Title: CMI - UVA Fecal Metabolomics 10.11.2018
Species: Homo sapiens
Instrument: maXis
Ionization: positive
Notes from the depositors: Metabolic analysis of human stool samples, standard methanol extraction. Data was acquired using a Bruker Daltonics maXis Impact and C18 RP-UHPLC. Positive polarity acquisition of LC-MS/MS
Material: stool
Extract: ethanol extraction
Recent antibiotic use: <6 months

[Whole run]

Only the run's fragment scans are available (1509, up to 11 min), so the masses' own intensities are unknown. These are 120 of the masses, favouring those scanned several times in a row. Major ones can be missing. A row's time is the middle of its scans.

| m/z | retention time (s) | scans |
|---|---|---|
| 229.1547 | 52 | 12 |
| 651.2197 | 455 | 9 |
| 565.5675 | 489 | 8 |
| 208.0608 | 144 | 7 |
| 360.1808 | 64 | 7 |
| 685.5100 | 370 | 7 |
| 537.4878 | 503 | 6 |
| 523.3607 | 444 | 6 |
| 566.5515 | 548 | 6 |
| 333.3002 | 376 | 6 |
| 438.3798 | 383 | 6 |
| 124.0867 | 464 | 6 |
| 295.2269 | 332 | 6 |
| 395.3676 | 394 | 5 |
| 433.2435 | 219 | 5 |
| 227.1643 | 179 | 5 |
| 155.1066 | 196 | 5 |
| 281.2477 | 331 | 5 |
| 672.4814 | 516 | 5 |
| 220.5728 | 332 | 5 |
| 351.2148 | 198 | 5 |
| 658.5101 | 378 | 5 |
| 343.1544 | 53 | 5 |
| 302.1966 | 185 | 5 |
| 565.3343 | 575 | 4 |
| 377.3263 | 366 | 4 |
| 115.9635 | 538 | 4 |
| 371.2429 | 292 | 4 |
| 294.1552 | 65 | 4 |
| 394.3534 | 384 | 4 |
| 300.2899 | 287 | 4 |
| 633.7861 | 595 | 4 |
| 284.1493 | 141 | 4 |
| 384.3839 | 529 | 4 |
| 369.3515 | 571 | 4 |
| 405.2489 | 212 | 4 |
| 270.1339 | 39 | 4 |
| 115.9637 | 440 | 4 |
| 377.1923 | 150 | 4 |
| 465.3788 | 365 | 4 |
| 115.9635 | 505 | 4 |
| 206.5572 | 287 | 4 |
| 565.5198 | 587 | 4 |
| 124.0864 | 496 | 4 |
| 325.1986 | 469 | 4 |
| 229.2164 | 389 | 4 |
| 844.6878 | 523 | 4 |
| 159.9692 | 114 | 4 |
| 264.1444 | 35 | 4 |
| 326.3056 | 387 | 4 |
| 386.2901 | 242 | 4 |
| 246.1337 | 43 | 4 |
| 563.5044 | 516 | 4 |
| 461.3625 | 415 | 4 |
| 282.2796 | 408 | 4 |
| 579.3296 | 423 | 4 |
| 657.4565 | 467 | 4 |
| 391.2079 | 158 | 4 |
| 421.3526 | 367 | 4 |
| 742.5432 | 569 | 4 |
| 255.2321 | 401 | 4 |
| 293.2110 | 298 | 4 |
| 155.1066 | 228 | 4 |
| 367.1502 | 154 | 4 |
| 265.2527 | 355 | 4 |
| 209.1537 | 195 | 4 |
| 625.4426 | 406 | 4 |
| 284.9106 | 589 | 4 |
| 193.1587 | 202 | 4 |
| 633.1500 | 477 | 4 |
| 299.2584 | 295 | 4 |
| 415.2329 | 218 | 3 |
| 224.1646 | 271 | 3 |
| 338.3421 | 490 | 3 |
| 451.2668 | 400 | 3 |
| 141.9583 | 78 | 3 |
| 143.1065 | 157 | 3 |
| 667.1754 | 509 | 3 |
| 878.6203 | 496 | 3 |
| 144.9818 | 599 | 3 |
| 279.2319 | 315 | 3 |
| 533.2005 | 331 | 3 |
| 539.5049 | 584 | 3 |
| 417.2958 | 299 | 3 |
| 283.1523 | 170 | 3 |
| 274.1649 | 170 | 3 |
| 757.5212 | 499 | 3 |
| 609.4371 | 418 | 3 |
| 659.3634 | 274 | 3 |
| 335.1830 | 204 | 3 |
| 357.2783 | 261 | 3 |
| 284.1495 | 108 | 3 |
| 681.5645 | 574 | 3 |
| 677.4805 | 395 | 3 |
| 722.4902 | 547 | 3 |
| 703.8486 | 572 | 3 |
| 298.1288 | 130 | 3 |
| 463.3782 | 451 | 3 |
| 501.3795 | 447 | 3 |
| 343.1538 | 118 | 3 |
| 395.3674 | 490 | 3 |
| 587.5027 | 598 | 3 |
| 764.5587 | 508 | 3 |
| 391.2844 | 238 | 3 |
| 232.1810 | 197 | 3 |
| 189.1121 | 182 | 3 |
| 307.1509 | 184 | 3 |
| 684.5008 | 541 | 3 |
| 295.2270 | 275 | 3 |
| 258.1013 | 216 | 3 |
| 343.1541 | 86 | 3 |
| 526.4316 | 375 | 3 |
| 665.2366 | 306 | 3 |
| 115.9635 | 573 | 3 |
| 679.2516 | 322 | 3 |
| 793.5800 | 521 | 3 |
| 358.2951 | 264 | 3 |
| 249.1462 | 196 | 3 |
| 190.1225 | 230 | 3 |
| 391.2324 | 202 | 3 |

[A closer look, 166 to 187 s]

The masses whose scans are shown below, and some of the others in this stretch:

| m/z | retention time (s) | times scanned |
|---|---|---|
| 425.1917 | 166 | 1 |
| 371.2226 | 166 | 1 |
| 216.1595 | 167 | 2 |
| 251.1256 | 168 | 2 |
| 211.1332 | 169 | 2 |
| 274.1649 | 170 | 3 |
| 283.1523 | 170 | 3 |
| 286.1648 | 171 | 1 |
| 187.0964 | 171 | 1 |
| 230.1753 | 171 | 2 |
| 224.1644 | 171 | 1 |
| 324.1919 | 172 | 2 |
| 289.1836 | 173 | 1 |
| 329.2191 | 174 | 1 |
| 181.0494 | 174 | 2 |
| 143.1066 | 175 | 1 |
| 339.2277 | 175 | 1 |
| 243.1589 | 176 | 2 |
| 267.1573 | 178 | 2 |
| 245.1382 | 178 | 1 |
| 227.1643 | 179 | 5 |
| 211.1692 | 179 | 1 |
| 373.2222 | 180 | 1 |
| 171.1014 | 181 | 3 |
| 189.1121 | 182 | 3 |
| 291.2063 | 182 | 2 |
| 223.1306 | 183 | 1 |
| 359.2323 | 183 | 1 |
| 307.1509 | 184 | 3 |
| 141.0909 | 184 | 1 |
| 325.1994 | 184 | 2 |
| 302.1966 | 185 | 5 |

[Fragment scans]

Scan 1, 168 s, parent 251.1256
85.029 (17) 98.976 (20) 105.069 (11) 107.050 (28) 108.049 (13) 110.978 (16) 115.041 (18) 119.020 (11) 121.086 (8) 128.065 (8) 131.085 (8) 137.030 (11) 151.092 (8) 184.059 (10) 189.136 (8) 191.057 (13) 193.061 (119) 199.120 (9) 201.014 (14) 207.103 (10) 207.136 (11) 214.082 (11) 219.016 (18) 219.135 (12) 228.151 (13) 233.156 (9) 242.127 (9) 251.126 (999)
Best ion formula, uncertain: C12H20NaO4+. This ion alone may not settle the call.

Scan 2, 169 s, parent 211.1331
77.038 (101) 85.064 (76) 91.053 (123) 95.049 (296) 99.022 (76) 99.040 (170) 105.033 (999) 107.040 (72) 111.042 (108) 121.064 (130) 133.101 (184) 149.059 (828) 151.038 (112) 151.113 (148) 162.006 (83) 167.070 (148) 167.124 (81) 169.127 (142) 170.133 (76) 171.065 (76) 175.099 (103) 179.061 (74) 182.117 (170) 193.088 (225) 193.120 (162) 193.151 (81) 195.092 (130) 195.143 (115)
The ion is C12H19O3+.
Annotated peaks:
m/z 167.070 C9H11O3+
m/z 149.059 C9H9O2+
m/z 133.101 C10H13+
m/z 121.064 C8H9O+
m/z 105.033 C7H5O+
m/z 95.049 C6H7O+
m/z 85.064 C5H9O+
m/z 77.038 C6H5+

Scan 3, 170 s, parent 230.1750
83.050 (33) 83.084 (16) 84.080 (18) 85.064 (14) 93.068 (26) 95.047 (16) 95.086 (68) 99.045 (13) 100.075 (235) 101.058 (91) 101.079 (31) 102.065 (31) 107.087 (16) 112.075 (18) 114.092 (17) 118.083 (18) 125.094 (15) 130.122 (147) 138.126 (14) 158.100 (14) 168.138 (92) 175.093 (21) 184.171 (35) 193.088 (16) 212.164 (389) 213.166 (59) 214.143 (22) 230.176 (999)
The ion is C12H24NO3+.
Annotated peaks:
m/z 230.176 C12H24NO3+ (precursor)
m/z 214.143 C11H20NO3+
m/z 212.164 C12H22NO2+
m/z 168.138 C10H18NO+
m/z 130.122 C7H16NO+
m/z 114.092 C6H12NO+
m/z 112.075 C6H10NO+
m/z 100.075 C5H10NO+
m/z 95.086 C7H11+
m/z 84.080 C5H10N+
m/z 83.050 C5H7O+

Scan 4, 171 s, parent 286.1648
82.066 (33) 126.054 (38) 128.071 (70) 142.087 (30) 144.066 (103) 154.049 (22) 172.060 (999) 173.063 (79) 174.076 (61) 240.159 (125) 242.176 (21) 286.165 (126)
Ion C14H24NO5+, likely [M+H]+ of C14H23NO5; structure open.
Annotated peaks:
m/z 286.165 C14H24NO5+ (precursor)
m/z 240.159 C13H22NO3+
m/z 174.076 C7H12NO4+
m/z 172.060 C7H10NO4+
m/z 144.066 C6H10NO3+
m/z 128.071 C6H10NO2+

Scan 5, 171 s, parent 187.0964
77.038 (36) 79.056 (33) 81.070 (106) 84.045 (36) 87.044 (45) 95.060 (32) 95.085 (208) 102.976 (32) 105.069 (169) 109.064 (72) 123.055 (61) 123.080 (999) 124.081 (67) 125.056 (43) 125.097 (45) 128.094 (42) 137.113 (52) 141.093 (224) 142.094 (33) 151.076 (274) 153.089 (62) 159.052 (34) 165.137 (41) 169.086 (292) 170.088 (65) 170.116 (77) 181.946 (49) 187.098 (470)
Ion C9H15O4+, likely [M+H]+ of C9H14O4; structure open. This scan alone may not settle the call.
Annotated peaks:
m/z 187.098 C9H15O4+ (precursor)
m/z 169.086 C9H13O3+
m/z 123.080 C8H11O+
m/z 109.064 C7H9O+
m/z 105.069 C8H9+
m/z 95.085 C7H11+
m/z 87.044 C4H7O2+
m/z 81.070 C6H9+

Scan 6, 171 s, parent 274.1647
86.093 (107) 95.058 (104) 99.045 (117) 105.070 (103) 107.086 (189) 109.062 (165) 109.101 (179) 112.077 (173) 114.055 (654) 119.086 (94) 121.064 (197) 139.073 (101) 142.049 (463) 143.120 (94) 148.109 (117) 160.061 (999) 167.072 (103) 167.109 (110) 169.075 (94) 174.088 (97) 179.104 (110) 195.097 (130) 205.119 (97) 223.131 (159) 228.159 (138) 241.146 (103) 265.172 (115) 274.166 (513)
The ion is C13H24NO5+.
Annotated peaks:
m/z 274.166 C13H24NO5+ (precursor)
m/z 228.159 C12H22NO3+
m/z 160.061 C6H10NO4+
m/z 142.049 C6H8NO3+
m/z 121.064 C8H9O+
m/z 119.086 C9H11+
m/z 114.055 C5H8NO2+
m/z 109.101 C8H13+
m/z 107.086 C8H11+
m/z 105.070 C8H9+
m/z 99.045 C5H7O2+

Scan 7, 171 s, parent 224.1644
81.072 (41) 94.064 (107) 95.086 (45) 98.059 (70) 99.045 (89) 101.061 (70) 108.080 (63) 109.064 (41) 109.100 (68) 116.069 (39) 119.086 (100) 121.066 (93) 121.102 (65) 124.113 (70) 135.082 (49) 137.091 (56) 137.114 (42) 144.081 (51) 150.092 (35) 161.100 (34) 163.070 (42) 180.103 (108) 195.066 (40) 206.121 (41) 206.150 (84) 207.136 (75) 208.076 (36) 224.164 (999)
Best ion formula, uncertain: C13H22NO2+.

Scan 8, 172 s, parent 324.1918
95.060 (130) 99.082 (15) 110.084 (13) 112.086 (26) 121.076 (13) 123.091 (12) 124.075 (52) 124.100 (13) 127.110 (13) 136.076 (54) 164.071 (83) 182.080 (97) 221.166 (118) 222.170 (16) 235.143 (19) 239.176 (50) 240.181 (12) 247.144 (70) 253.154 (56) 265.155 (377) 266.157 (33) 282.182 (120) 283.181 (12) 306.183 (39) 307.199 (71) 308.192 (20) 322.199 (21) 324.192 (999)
Best ion formula, uncertain: C16H26N3O4+.
Annotated peaks:
m/z 324.192 C16H26N3O4+ (precursor)
m/z 265.155 C14H21N2O3+
m/z 253.154 C13H21N2O3+
m/z 247.144 C14H19N2O2+
m/z 239.176 C13H23N2O2+
m/z 235.143 C13H19N2O2+
m/z 182.080 C9H12NO3+
m/z 164.071 C9H10NO2+
m/z 136.076 C8H10NO+
m/z 124.075 C7H10NO+
m/z 112.086 C5H10N3+
m/z 95.060 C5H7N2+

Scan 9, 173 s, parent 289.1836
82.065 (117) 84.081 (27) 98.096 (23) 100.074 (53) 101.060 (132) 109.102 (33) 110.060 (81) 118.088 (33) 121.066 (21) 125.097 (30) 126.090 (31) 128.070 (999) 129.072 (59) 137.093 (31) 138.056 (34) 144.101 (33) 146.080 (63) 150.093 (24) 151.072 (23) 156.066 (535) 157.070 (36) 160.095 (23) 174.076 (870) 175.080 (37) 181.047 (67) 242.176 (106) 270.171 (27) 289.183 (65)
Best ion formula, uncertain: C14H26NO5+. The selected precursor is its M+1 isotope peak.

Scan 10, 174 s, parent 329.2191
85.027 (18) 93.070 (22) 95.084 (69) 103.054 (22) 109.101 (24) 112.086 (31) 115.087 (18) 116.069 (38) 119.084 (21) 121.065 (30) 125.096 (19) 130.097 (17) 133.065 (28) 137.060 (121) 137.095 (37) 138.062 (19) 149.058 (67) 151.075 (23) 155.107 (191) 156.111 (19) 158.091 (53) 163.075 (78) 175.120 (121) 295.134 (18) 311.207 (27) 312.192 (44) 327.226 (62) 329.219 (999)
Ion C15H29N4O4+, likely [M+H]+ of C15H28N4O4; structure open.
Annotated peaks:
m/z 329.219 C15H29N4O4+ (precursor)
m/z 312.192 C15H26N3O4+
m/z 311.207 C15H27N4O3+
m/z 163.075 C10H11O2+
m/z 158.091 C6H12N3O2+
m/z 155.107 C9H15O2+
m/z 151.075 C9H11O2+
m/z 149.058 C7H7N3O+•
m/z 137.095 C9H13O+
m/z 137.060 C8H9O2+
m/z 133.065 C9H9O+
m/z 130.097 C5H12N3O+
m/z 125.096 C8H13O+
m/z 121.065 C8H9O+
m/z 115.087 C5H11N2O+
m/z 112.086 C5H10N3+
m/z 109.101 C8H13+
m/z 103.054 C8H7+
m/z 95.084 C7H11+
m/z 93.070 C7H9+
m/z 85.027 C4H5O2+

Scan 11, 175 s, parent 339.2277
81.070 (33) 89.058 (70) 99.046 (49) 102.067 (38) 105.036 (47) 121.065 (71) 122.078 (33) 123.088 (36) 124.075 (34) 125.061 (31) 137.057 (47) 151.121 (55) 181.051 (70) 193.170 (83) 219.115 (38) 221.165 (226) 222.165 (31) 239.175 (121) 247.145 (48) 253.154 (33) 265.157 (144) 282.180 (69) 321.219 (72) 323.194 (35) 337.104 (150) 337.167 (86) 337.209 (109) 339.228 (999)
Best ion formula, uncertain: C18H31N2O4+.

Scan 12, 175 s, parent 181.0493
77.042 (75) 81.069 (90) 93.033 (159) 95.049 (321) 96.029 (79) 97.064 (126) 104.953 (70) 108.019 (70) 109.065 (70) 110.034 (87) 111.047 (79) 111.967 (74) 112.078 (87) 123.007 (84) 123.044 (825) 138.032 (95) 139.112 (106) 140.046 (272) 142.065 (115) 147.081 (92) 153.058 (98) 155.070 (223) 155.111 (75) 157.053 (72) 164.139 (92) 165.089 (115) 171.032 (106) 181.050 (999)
Best ion formula, uncertain: C9H9O4+.
Annotated peaks:
m/z 181.050 C9H9O4+ (precursor)
m/z 140.046 C7H8O3+•
m/z 123.044 C7H7O2+
m/z 109.065 C7H9O+
m/z 97.064 C6H9O+
m/z 95.049 C6H7O+
m/z 93.033 C6H5O+
m/z 81.069 C6H9+
Structure candidates for C9H8O4 [M+H]+, most likely first:
COc1cc(C=O)cc2c1OCO2 (0.21)
5-methoxy-1,3-benzodioxole-4-carbaldehyde, COc1ccc2c(c1C=O)OCO2 (0.04)
other (0.75)

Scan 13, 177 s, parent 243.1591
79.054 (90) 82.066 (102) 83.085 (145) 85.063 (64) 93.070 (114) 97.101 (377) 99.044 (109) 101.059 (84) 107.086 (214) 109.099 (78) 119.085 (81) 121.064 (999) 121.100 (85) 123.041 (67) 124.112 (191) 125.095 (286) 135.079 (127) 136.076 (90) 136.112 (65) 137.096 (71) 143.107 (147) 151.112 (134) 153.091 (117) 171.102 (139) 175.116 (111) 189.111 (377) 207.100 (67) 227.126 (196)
Best ion formula, uncertain: C13H23O4+.
Annotated peaks:
m/z 189.111 C9H17O4+
m/z 171.102 C9H15O3+
m/z 153.091 C9H13O2+
m/z 151.112 C10H15O+
m/z 143.107 C8H15O2+
m/z 137.096 C9H13O+
m/z 125.095 C8H13O+
m/z 121.064 C8H9O+
m/z 119.085 C9H11+
m/z 101.059 C5H9O2+
m/z 99.044 C5H7O2+
m/z 97.101 C7H13+
m/z 93.070 C7H9+
m/z 83.085 C6H11+
m/z 79.054 C6H7+
Structure candidates for C13H22O4 [M+H]+, most likely first:
1,6-dioxacyclopentadecane-7,15-dione, O=C1CCCCCCCC(=O)OCCCCO1 (0.13)
CC=CCOC(=O)CCCCCCCC(=O)O (in silico) (0.03)
other (0.84)

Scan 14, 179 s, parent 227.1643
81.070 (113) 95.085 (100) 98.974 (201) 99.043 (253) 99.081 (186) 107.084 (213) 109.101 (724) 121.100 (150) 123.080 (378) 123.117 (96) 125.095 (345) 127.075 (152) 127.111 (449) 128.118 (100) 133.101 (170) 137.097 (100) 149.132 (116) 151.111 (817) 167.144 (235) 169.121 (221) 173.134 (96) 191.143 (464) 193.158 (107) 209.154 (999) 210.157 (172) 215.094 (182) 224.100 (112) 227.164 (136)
Ion C13H23O3+, likely [M+H]+ of C13H22O3; structure open.
Annotated peaks:
m/z 227.164 C13H23O3+ (precursor)
m/z 209.154 C13H21O2+
m/z 191.143 C13H19O+
m/z 169.121 C10H17O2+
m/z 167.144 C11H19O+
m/z 151.111 C10H15O+
m/z 149.132 C11H17+
m/z 137.097 C9H13O+
m/z 133.101 C10H13+
m/z 127.111 C8H15O+
m/z 127.075 C7H11O2+
m/z 125.095 C8H13O+
m/z 123.117 C9H15+
m/z 123.080 C8H11O+
m/z 121.100 C9H13+
m/z 109.101 C8H13+
m/z 107.084 C8H11+
m/z 99.081 C6H11O+
m/z 99.043 C5H7O2+
m/z 95.085 C7H11+
m/z 81.070 C6H9+
Structure candidates for C13H22O3 [M+H]+, most likely first:
6,6-dimethyl-2,5,10-undecanetrione, CC(=O)CCCC(C)(C)C(=O)CCC(C)=O (0.19)
other (0.81)

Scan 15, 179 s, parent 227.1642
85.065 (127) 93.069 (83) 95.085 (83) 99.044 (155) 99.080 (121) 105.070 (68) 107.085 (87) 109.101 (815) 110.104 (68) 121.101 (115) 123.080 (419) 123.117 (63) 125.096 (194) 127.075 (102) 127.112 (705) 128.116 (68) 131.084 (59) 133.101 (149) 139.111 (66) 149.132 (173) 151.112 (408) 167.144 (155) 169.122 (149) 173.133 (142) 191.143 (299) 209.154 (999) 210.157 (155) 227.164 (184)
Ion C13H23O3+, likely [M+H]+ of C13H22O3; structure open.
Annotated peaks:
m/z 227.164 C13H23O3+ (precursor)
m/z 209.154 C13H21O2+
m/z 191.143 C13H19O+
m/z 173.133 C13H17+
m/z 169.122 C10H17O2+
m/z 151.112 C10H15O+
m/z 149.132 C11H17+
m/z 139.111 C9H15O+
m/z 133.101 C10H13+
m/z 131.084 C10H11+
m/z 127.112 C8H15O+
m/z 127.075 C7H11O2+
m/z 125.096 C8H13O+
m/z 123.117 C9H15+
m/z 123.080 C8H11O+
m/z 121.101 C9H13+
m/z 109.101 C8H13+
m/z 107.085 C8H11+
m/z 105.070 C8H9+
m/z 99.080 C6H11O+
m/z 99.044 C5H7O2+
m/z 95.085 C7H11+
m/z 93.069 C7H9+
m/z 85.065 C5H9O+
Structure candidates for C13H22O3 [M+H]+, most likely first:
6,6-dimethyl-2,5,10-undecanetrione, CC(=O)CCCC(C)(C)C(=O)CCC(C)=O (0.19)
other (0.81)

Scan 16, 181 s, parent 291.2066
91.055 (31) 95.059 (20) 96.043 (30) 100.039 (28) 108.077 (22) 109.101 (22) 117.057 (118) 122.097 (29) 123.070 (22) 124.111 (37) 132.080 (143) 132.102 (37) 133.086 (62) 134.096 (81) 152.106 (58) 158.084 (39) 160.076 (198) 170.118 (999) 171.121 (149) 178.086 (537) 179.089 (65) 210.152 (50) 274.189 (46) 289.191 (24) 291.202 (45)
Best ion formula, uncertain: C17H27N2O2+.
Annotated peaks:
m/z 178.086 C10H12NO2+
m/z 170.118 C9H16NO2+
m/z 160.076 C10H10NO+
m/z 134.096 C9H12N+
m/z 132.080 C9H10N+
m/z 117.057 C8H7N+•

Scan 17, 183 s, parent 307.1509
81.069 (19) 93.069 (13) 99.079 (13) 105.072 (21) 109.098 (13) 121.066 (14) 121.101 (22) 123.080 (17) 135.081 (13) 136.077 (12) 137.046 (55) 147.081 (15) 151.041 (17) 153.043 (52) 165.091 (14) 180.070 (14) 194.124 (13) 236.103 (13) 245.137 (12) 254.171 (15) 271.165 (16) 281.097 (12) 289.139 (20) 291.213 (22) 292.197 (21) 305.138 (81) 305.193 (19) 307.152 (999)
Best ion formula, uncertain: C15H24NaO5+. This scan alone may not settle the call.

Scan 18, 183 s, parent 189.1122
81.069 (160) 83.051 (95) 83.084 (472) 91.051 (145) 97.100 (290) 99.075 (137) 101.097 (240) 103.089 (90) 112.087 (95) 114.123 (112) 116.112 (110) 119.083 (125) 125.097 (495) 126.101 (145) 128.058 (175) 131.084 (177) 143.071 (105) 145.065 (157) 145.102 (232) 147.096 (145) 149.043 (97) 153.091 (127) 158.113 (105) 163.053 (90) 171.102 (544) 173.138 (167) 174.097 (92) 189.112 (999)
The ion is C9H17O4+.

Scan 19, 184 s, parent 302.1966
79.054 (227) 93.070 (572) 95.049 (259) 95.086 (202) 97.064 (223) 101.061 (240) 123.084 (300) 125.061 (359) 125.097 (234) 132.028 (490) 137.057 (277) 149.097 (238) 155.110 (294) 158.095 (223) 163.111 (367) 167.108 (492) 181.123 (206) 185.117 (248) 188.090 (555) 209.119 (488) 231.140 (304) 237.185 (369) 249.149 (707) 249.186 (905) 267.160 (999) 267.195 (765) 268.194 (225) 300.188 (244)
Best ion formula, uncertain: C15H28NO5+.

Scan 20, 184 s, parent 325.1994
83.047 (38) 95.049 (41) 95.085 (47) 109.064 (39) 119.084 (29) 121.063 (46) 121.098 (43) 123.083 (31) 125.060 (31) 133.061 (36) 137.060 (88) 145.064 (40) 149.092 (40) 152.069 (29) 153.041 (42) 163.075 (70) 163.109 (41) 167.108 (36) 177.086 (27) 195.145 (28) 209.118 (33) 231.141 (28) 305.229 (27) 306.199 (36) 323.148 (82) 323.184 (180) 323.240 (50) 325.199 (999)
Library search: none. No confident formula. By mass alone: 149.092 C5H13N2O3+, 137.060 C8H9O2+, 95.085 C7H11+, 95.049 C6H7O+.

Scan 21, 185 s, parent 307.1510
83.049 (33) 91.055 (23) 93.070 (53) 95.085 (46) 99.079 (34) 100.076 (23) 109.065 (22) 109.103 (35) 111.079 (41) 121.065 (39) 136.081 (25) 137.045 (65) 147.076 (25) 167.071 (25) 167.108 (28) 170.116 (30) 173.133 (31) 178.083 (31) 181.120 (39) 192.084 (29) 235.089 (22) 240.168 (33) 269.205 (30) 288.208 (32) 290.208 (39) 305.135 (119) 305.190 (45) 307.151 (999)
Best ion formula, uncertain: C15H24NaO5+. This scan alone may not settle the call.

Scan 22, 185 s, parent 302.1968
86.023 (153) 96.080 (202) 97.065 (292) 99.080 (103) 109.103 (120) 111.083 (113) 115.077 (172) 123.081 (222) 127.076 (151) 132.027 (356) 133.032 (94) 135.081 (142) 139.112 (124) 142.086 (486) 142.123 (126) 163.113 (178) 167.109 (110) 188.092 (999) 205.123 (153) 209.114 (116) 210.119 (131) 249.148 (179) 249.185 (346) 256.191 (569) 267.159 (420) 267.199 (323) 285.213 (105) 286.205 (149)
Best ion formula, uncertain: C15H28NO5+.
Annotated peaks:
m/z 267.159 C15H23O4+
m/z 256.191 C14H26NO3+
m/z 249.148 C15H21O3+
m/z 188.092 C8H14NO4+
m/z 142.123 C8H16NO+
m/z 142.086 C7H12NO2+
m/z 139.112 C9H15O+
m/z 135.081 C9H11O+
m/z 123.081 C8H11O+
m/z 99.080 C6H11O+
m/z 97.065 C6H9O+
m/z 96.080 C6H10N+
m/z 86.023 C3H4NO2+

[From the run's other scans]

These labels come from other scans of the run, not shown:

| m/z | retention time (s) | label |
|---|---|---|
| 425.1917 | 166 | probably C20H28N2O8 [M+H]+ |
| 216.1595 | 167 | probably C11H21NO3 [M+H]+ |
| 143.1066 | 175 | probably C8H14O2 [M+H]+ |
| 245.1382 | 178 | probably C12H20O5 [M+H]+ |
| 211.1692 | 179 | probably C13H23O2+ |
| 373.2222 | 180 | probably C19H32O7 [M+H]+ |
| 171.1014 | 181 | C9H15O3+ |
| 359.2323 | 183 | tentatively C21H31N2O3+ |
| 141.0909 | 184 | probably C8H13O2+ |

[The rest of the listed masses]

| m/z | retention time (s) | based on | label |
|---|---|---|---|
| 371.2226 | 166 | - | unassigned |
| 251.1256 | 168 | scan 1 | tentatively C12H20NaO4+ |
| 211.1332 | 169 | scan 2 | C12H19O3+ |
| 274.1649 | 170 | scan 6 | C13H24NO5+ |
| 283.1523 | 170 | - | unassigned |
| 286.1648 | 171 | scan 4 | probably C14H23NO5 [M+H]+ |
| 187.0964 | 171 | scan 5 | probably C9H14O4 [M+H]+ |
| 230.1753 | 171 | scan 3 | C12H24NO3+ |
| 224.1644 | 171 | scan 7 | tentatively C13H22NO2+ |
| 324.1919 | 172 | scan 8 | tentatively C16H26N3O4+ |
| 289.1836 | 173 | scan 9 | perhaps an isotope peak of C14H26NO5+ |
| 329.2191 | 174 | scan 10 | probably C15H28N4O4 [M+H]+ |
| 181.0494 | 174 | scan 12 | tentatively C9H9O4+ |
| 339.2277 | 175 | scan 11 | tentatively C18H31N2O4+ |
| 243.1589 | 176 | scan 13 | tentatively C13H23O4+ |
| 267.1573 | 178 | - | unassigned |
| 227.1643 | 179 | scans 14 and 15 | probably C13H22O3 [M+H]+ |
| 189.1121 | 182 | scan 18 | probably C9H17O4+ |
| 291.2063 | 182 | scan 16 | tentatively C17H27N2O2+ |
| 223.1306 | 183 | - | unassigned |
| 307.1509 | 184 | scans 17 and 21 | tentatively C15H24NaO5+ |
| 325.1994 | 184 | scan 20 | unassigned |
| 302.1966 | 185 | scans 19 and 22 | tentatively C15H28NO5+ |